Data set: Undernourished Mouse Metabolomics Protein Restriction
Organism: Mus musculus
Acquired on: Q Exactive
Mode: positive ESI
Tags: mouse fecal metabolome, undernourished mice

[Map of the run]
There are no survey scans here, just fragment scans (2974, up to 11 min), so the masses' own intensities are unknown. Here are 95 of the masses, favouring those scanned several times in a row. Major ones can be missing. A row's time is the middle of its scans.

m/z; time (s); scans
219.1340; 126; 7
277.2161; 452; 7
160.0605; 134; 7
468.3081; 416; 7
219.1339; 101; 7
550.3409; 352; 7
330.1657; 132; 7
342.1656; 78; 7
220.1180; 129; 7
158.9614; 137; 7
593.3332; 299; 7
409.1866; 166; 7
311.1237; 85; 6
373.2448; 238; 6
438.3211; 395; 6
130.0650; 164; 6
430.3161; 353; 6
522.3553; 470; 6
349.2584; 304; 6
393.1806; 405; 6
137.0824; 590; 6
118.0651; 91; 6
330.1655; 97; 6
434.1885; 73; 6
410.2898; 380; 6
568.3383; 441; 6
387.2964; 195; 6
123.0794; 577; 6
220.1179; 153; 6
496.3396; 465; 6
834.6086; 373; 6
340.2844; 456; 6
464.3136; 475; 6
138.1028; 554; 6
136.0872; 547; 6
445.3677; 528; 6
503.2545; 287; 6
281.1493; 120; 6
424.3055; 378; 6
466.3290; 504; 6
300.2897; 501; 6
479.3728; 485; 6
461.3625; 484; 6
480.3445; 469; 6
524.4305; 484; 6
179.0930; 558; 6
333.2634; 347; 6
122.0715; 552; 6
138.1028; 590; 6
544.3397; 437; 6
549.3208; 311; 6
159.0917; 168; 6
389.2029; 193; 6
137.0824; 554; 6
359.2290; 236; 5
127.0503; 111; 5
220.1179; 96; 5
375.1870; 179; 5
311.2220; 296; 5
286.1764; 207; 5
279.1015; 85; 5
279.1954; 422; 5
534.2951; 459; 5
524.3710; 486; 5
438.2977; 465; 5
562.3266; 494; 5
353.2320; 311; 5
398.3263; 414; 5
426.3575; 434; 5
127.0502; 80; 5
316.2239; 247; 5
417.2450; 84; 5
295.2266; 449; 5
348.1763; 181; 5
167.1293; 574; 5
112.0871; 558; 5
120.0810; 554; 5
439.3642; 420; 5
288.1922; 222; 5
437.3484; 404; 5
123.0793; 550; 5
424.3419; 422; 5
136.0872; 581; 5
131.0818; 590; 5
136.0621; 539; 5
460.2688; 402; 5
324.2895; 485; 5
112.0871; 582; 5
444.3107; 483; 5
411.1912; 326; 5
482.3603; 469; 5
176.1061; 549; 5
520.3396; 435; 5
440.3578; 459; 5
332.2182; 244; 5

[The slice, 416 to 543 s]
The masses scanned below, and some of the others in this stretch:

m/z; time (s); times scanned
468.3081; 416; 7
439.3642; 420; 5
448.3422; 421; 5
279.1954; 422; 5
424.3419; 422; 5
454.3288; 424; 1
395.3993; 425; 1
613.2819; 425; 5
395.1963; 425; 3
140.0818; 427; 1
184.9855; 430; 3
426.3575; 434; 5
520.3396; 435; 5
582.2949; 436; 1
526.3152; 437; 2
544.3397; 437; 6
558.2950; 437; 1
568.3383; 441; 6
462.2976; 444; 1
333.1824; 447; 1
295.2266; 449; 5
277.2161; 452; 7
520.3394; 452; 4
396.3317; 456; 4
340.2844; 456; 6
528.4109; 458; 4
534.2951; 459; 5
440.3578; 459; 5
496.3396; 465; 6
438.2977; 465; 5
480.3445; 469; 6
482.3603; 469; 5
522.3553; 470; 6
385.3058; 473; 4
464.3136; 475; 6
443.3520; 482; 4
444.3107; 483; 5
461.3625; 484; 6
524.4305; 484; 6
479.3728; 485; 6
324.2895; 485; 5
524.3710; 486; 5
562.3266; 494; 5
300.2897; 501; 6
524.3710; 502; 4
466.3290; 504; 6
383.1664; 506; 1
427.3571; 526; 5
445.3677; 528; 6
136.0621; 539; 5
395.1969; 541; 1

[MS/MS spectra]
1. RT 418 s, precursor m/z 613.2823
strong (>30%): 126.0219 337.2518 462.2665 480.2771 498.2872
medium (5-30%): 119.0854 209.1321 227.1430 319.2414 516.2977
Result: Ion formula C26H49N2O10S2+; adduct and structure open. Class: Steroids and steroid derivatives.
Assigned peaks:
119.0854 C9H11+
126.0219 C2H8NO3S+
227.1430 C16H19O+
516.2977 C26H46NO7S+ (loss of H3NO3S)

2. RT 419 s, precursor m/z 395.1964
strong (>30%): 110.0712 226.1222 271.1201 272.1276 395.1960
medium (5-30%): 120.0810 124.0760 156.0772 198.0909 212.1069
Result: Likely formula C23H26N2O4 ([M+H]+, ion C23H27N2O4+).
Assigned peaks:
120.0810 C8H10N+
124.0760 C7H10NO+
198.0909 C13H12NO+
212.1069 C14H14NO+
226.1222 C15H16NO+
271.1201 C16H17NO3+•
272.1276 C16H18NO3+
395.1960 C23H27N2O4+ precursor

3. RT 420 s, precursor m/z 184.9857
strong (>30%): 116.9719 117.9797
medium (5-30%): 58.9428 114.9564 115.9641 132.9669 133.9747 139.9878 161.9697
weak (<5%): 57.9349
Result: Reads as inorganic or metal-containing ion.

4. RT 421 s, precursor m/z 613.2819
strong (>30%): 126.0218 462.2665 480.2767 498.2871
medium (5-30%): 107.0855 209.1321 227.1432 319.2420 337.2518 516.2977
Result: Ion formula C26H49N2O10S2+; adduct and structure open. Class: Steroids and steroid derivatives.
Assigned peaks:
107.0855 C8H11+
126.0218 C2H8NO3S+
227.1432 C16H19O+
516.2977 C26H46NO7S+ (loss of H3NO3S)

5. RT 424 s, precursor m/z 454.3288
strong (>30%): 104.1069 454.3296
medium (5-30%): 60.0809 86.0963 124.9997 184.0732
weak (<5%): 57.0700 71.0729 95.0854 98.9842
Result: Likely the lipid LPC O-14:0 (C22H48NO6P, [M+H]+).
Assigned peaks:
60.0809 C3H10N+
86.0963 C5H12N+
104.1069 C5H14NO+
124.9997 C2H6O4P+
184.0732 C5H15NO4P+
454.3296 C22H49NO6P+ precursor

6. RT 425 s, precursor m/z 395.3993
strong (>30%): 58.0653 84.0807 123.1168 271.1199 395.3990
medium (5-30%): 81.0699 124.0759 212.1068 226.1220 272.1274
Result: Likely N-(2,2,6,6-tetramethylpiperidin-4-yl)hexadecanamide, CCCCCCCCCCCCCCCC(=O)NC1CC(C)(C)NC(C)(C)C1 or a close isomer (C25H50N2O, [M+H]+).
Assigned peaks:
58.0653 C3H8N+
81.0699 C6H9+
84.0807 C5H10N+
123.1168 C9H15+
124.0759 C7H10NO+
395.3990 C25H51N2O+ precursor

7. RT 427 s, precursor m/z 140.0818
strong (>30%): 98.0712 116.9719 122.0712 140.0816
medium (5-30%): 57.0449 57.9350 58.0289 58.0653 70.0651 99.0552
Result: Likely formula C6H9N3O ([M+H]+, ion C6H10N3O+).
Assigned peaks:
57.0449 C2H5N2+ (loss of C4H5NO)
58.0289 C2H4NO+ (loss of C4H6N2)
58.0653 C3H8N+ (loss of C3H2N2O)
70.0651 C4H8N+ (loss of C2H2N2O)
98.0712 C4H8N3+ (loss of C2H2O)
99.0552 C4H7N2O+ (loss of C2H3N)
122.0712 C6H8N3+ (loss of H2O)
140.0816 C6H10N3O+ precursor

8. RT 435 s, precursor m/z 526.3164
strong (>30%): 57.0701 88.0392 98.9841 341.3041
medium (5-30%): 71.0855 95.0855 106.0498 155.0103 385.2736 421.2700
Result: Tentatively the lipid LPS 18:0 (C24H48NO9P, [M+H]+).
Assigned peaks:
57.0701 C4H9+
71.0855 C5H11+
88.0392 C3H6NO2+
95.0855 C7H11+
98.9841 H4O4P+
106.0498 C3H8NO3+
155.0103 C3H8O5P+
341.3041 C21H41O3+
421.2700 C21H42O6P+

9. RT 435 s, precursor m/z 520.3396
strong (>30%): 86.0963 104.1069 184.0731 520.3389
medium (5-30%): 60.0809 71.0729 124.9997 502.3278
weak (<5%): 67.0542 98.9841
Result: LPC 18:2, C26H50NO7P, [M+H]+; lysophosphatidylcholine by its class-specific fragments.
Assigned peaks:
60.0809 C3H10N+
86.0963 C5H12N+
104.1069 C5H14NO+
124.9997 C2H6O4P+
184.0731 C5H15NO4P+
502.3278 C26H49NO6P+ (loss of H2O)
520.3389 C26H51NO7P+ precursor

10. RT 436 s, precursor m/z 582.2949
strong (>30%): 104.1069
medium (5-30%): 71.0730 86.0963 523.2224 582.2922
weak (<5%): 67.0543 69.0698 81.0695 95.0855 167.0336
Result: Tentative composition C28H50KNO7P+. This scan alone may not settle the call.
Assigned peaks:
86.0963 C5H12N+
104.1069 C5H14NO+
523.2224 C25H41KO7P+ (loss of C3H9N)
582.2922 C28H50KNO7P+ precursor

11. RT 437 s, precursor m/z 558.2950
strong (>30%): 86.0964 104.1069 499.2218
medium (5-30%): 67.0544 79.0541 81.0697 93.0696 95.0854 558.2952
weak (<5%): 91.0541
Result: Elutes with scan 9, and the two masses fit one molecule, C26H50NO7P, as [M+H]+ there and [M+K]+ here. Tentatively the lipid LPC 18:2 (C26H50NO7P, [M+K]+).
Assigned peaks:
67.0544 C5H7+
79.0541 C6H7+
81.0697 C6H9+
86.0964 C5H12N+
91.0541 C7H7+
93.0696 C7H9+
95.0854 C7H11+
104.1069 C5H14NO+
499.2218 C23H41KO7P+ (loss of C3H9N)
558.2952 C26H50KNO7P+ precursor

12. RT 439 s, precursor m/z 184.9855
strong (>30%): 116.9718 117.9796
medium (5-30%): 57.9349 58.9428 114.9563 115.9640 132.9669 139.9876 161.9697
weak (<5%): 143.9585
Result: Reads as inorganic or metal-containing ion.

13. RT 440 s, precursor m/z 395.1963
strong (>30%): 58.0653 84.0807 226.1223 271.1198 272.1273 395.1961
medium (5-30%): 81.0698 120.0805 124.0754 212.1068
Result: Tentative composition C23H27N2O4+.
Assigned peaks:
58.0653 C3H8N+
81.0698 C6H9+
84.0807 C5H10N+
120.0805 C8H10N+
124.0754 C7H10NO+
212.1068 C14H14NO+
226.1223 C15H16NO+
271.1198 C16H17NO3+•
272.1273 C16H18NO3+
395.1961 C23H27N2O4+ precursor

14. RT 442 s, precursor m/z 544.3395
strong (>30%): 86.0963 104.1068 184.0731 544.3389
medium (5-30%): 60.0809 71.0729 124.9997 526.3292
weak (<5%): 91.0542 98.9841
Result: lysophosphatidylcholine; LPC 20:4; C28H50NO7P; [M+H]+.
Assigned peaks:
60.0809 C3H10N+
86.0963 C5H12N+
104.1068 C5H14NO+
124.9997 C2H6O4P+
184.0731 C5H15NO4P+
526.3292 C28H49NO6P+ (loss of H2O)
544.3389 C28H51NO7P+ precursor

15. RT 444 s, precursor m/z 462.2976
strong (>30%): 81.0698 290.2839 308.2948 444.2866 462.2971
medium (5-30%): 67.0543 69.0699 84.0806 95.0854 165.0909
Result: Likely the lipid LPE O-18:3 (C23H44NO6P, [M+H]+).
Assigned peaks:
67.0543 C5H7+
69.0699 C5H9+
81.0698 C6H9+
84.0806 C5H10N+
95.0854 C7H11+
165.0909 C10H13O2+
290.2839 C20H36N+
308.2948 C20H38NO+
444.2866 C23H43NO5P+ (loss of H2O)
462.2971 C23H45NO6P+ precursor

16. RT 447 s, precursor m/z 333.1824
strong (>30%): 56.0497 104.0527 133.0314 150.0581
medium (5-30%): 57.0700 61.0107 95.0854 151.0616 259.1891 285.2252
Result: Ion formula C18H30KO3+; adduct and structure open. Another ion of the same compound would help confirm this. Much of the strong signal is not assigned to this ion.

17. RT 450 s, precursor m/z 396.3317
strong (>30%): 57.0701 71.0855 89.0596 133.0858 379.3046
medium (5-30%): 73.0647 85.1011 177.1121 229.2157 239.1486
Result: Tentatively 2-[2-[2-[2-(2-decoxyethoxy)ethoxy]ethoxy]ethoxy]ethanol, CCCCCCCCCCOCCOCCOCCOCCOCCO or a related isomer (C20H42O6, [M+NH4]+).
Assigned peaks:
57.0701 C4H9+
71.0855 C5H11+
73.0647 C4H9O+
85.1011 C6H13+
89.0596 C4H9O2+
133.0858 C6H13O3+
177.1121 C8H17O4+
239.1486 C10H23O6+
379.3046 C20H43O6+ (loss of NH3)

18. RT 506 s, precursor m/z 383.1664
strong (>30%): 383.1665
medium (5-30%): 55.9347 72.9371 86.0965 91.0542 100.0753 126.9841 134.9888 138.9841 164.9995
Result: By mass alone: 100.0753 C5H10NO+, 91.0542 C7H7+, 86.0965 C5H12N+. Commonly read as 91.0542 (benzyl or tropylium), 86.0965 (leucine or isoleucine immonium), though other structures fit.

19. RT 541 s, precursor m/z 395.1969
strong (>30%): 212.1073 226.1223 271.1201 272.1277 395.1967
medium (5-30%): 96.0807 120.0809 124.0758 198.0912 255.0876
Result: Formula candidates: C23H27N2O4+ 0.77. Top candidate: [M+H]+ of C23H26N2O4. Under C23H27N2O4+: fragments: 272.1277 C16H18NO3+, 226.1223 C15H16NO+, 212.1073 C14H14NO+, 198.0912 C13H12NO+, 124.0758 C7H10NO+, 120.0809 C8H10N+, 96.0807 C6H10N+.

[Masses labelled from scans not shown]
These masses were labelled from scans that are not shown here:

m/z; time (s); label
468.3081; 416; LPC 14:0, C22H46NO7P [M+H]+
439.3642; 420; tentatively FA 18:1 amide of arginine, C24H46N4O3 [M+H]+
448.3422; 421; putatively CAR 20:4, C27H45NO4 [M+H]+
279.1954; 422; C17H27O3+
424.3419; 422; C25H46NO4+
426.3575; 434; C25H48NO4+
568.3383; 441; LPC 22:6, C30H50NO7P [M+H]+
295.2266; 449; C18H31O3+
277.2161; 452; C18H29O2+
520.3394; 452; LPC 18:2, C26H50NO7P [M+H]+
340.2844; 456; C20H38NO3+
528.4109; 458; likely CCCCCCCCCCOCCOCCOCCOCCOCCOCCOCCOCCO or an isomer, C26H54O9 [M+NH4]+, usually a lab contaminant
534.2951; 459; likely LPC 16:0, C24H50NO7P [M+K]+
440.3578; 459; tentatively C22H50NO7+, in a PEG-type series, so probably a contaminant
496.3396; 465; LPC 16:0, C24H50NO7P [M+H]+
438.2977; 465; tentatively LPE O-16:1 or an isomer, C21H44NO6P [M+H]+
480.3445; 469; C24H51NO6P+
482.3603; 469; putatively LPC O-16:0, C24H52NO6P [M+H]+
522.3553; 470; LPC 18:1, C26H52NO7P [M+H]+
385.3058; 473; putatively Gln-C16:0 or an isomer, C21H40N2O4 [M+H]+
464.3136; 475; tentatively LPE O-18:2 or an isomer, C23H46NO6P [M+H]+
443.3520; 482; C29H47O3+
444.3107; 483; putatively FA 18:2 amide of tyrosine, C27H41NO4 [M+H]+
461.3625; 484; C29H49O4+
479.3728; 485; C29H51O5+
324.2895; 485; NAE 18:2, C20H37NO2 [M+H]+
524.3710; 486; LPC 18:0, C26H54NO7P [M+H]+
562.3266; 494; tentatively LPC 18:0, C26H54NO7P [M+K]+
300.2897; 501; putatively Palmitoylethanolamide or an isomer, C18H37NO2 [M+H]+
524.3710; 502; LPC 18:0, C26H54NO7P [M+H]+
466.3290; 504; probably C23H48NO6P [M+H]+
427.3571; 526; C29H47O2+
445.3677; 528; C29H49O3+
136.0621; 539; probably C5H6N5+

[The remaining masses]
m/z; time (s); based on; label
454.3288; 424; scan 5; likely LPC O-14:0, C22H48NO6P [M+H]+
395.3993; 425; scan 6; likely N-(2,2,6,6-tetramethylpiperidin-4-yl)hexadecanamide or an isomer, C25H50N2O [M+H]+, usually a lab contaminant
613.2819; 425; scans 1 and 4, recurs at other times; C26H49N2O10S2+ (perhaps background, or a peak's tail)
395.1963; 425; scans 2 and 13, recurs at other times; probably C23H26N2O4 [M+H]+ (perhaps background, or a peak's tail)
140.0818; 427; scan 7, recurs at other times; probably C6H9N3O [M+H]+ (perhaps background, or a peak's tail)
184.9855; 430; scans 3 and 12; probably an inorganic or metal-containing ion
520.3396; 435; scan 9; LPC 18:2, C26H50NO7P [M+H]+
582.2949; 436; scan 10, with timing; probably [M+K]+ of the molecule that gives 544.3397 (LPC 20:4)
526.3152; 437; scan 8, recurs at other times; tentatively LPS 18:0, C24H48NO9P [M+H]+ (perhaps background, or a peak's tail)
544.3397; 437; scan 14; LPC 20:4, C28H50NO7P [M+H]+
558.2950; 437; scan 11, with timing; probably [M+K]+ of the molecule that gives 520.3396 (LPC 18:2)
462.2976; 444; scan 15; likely LPE O-18:3, C23H44NO6P [M+H]+
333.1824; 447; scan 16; probably C18H30KO3+ (the spectrum may be mixed)
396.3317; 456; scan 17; tentatively 2-[2-[2-[2-(2-decoxyethoxy)ethoxy]ethoxy]ethoxy]ethanol or an isomer, C20H42O6 [M+NH4]+, usually a lab contaminant
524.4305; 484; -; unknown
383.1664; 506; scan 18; unknown
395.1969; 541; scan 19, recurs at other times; unknown (perhaps background, or a peak's tail)

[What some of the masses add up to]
- At 435 s, 2 masses probably come from one molecule, LPC 18:2 (C26H50NO7P): 520.3396 [M+H]+ and 558.2950 [M+K]+.
- At 437 s, 2 masses probably come from one molecule, LPC 20:4 (C28H50NO7P): 544.3397 [M+H]+ and 582.2949 [M+K]+.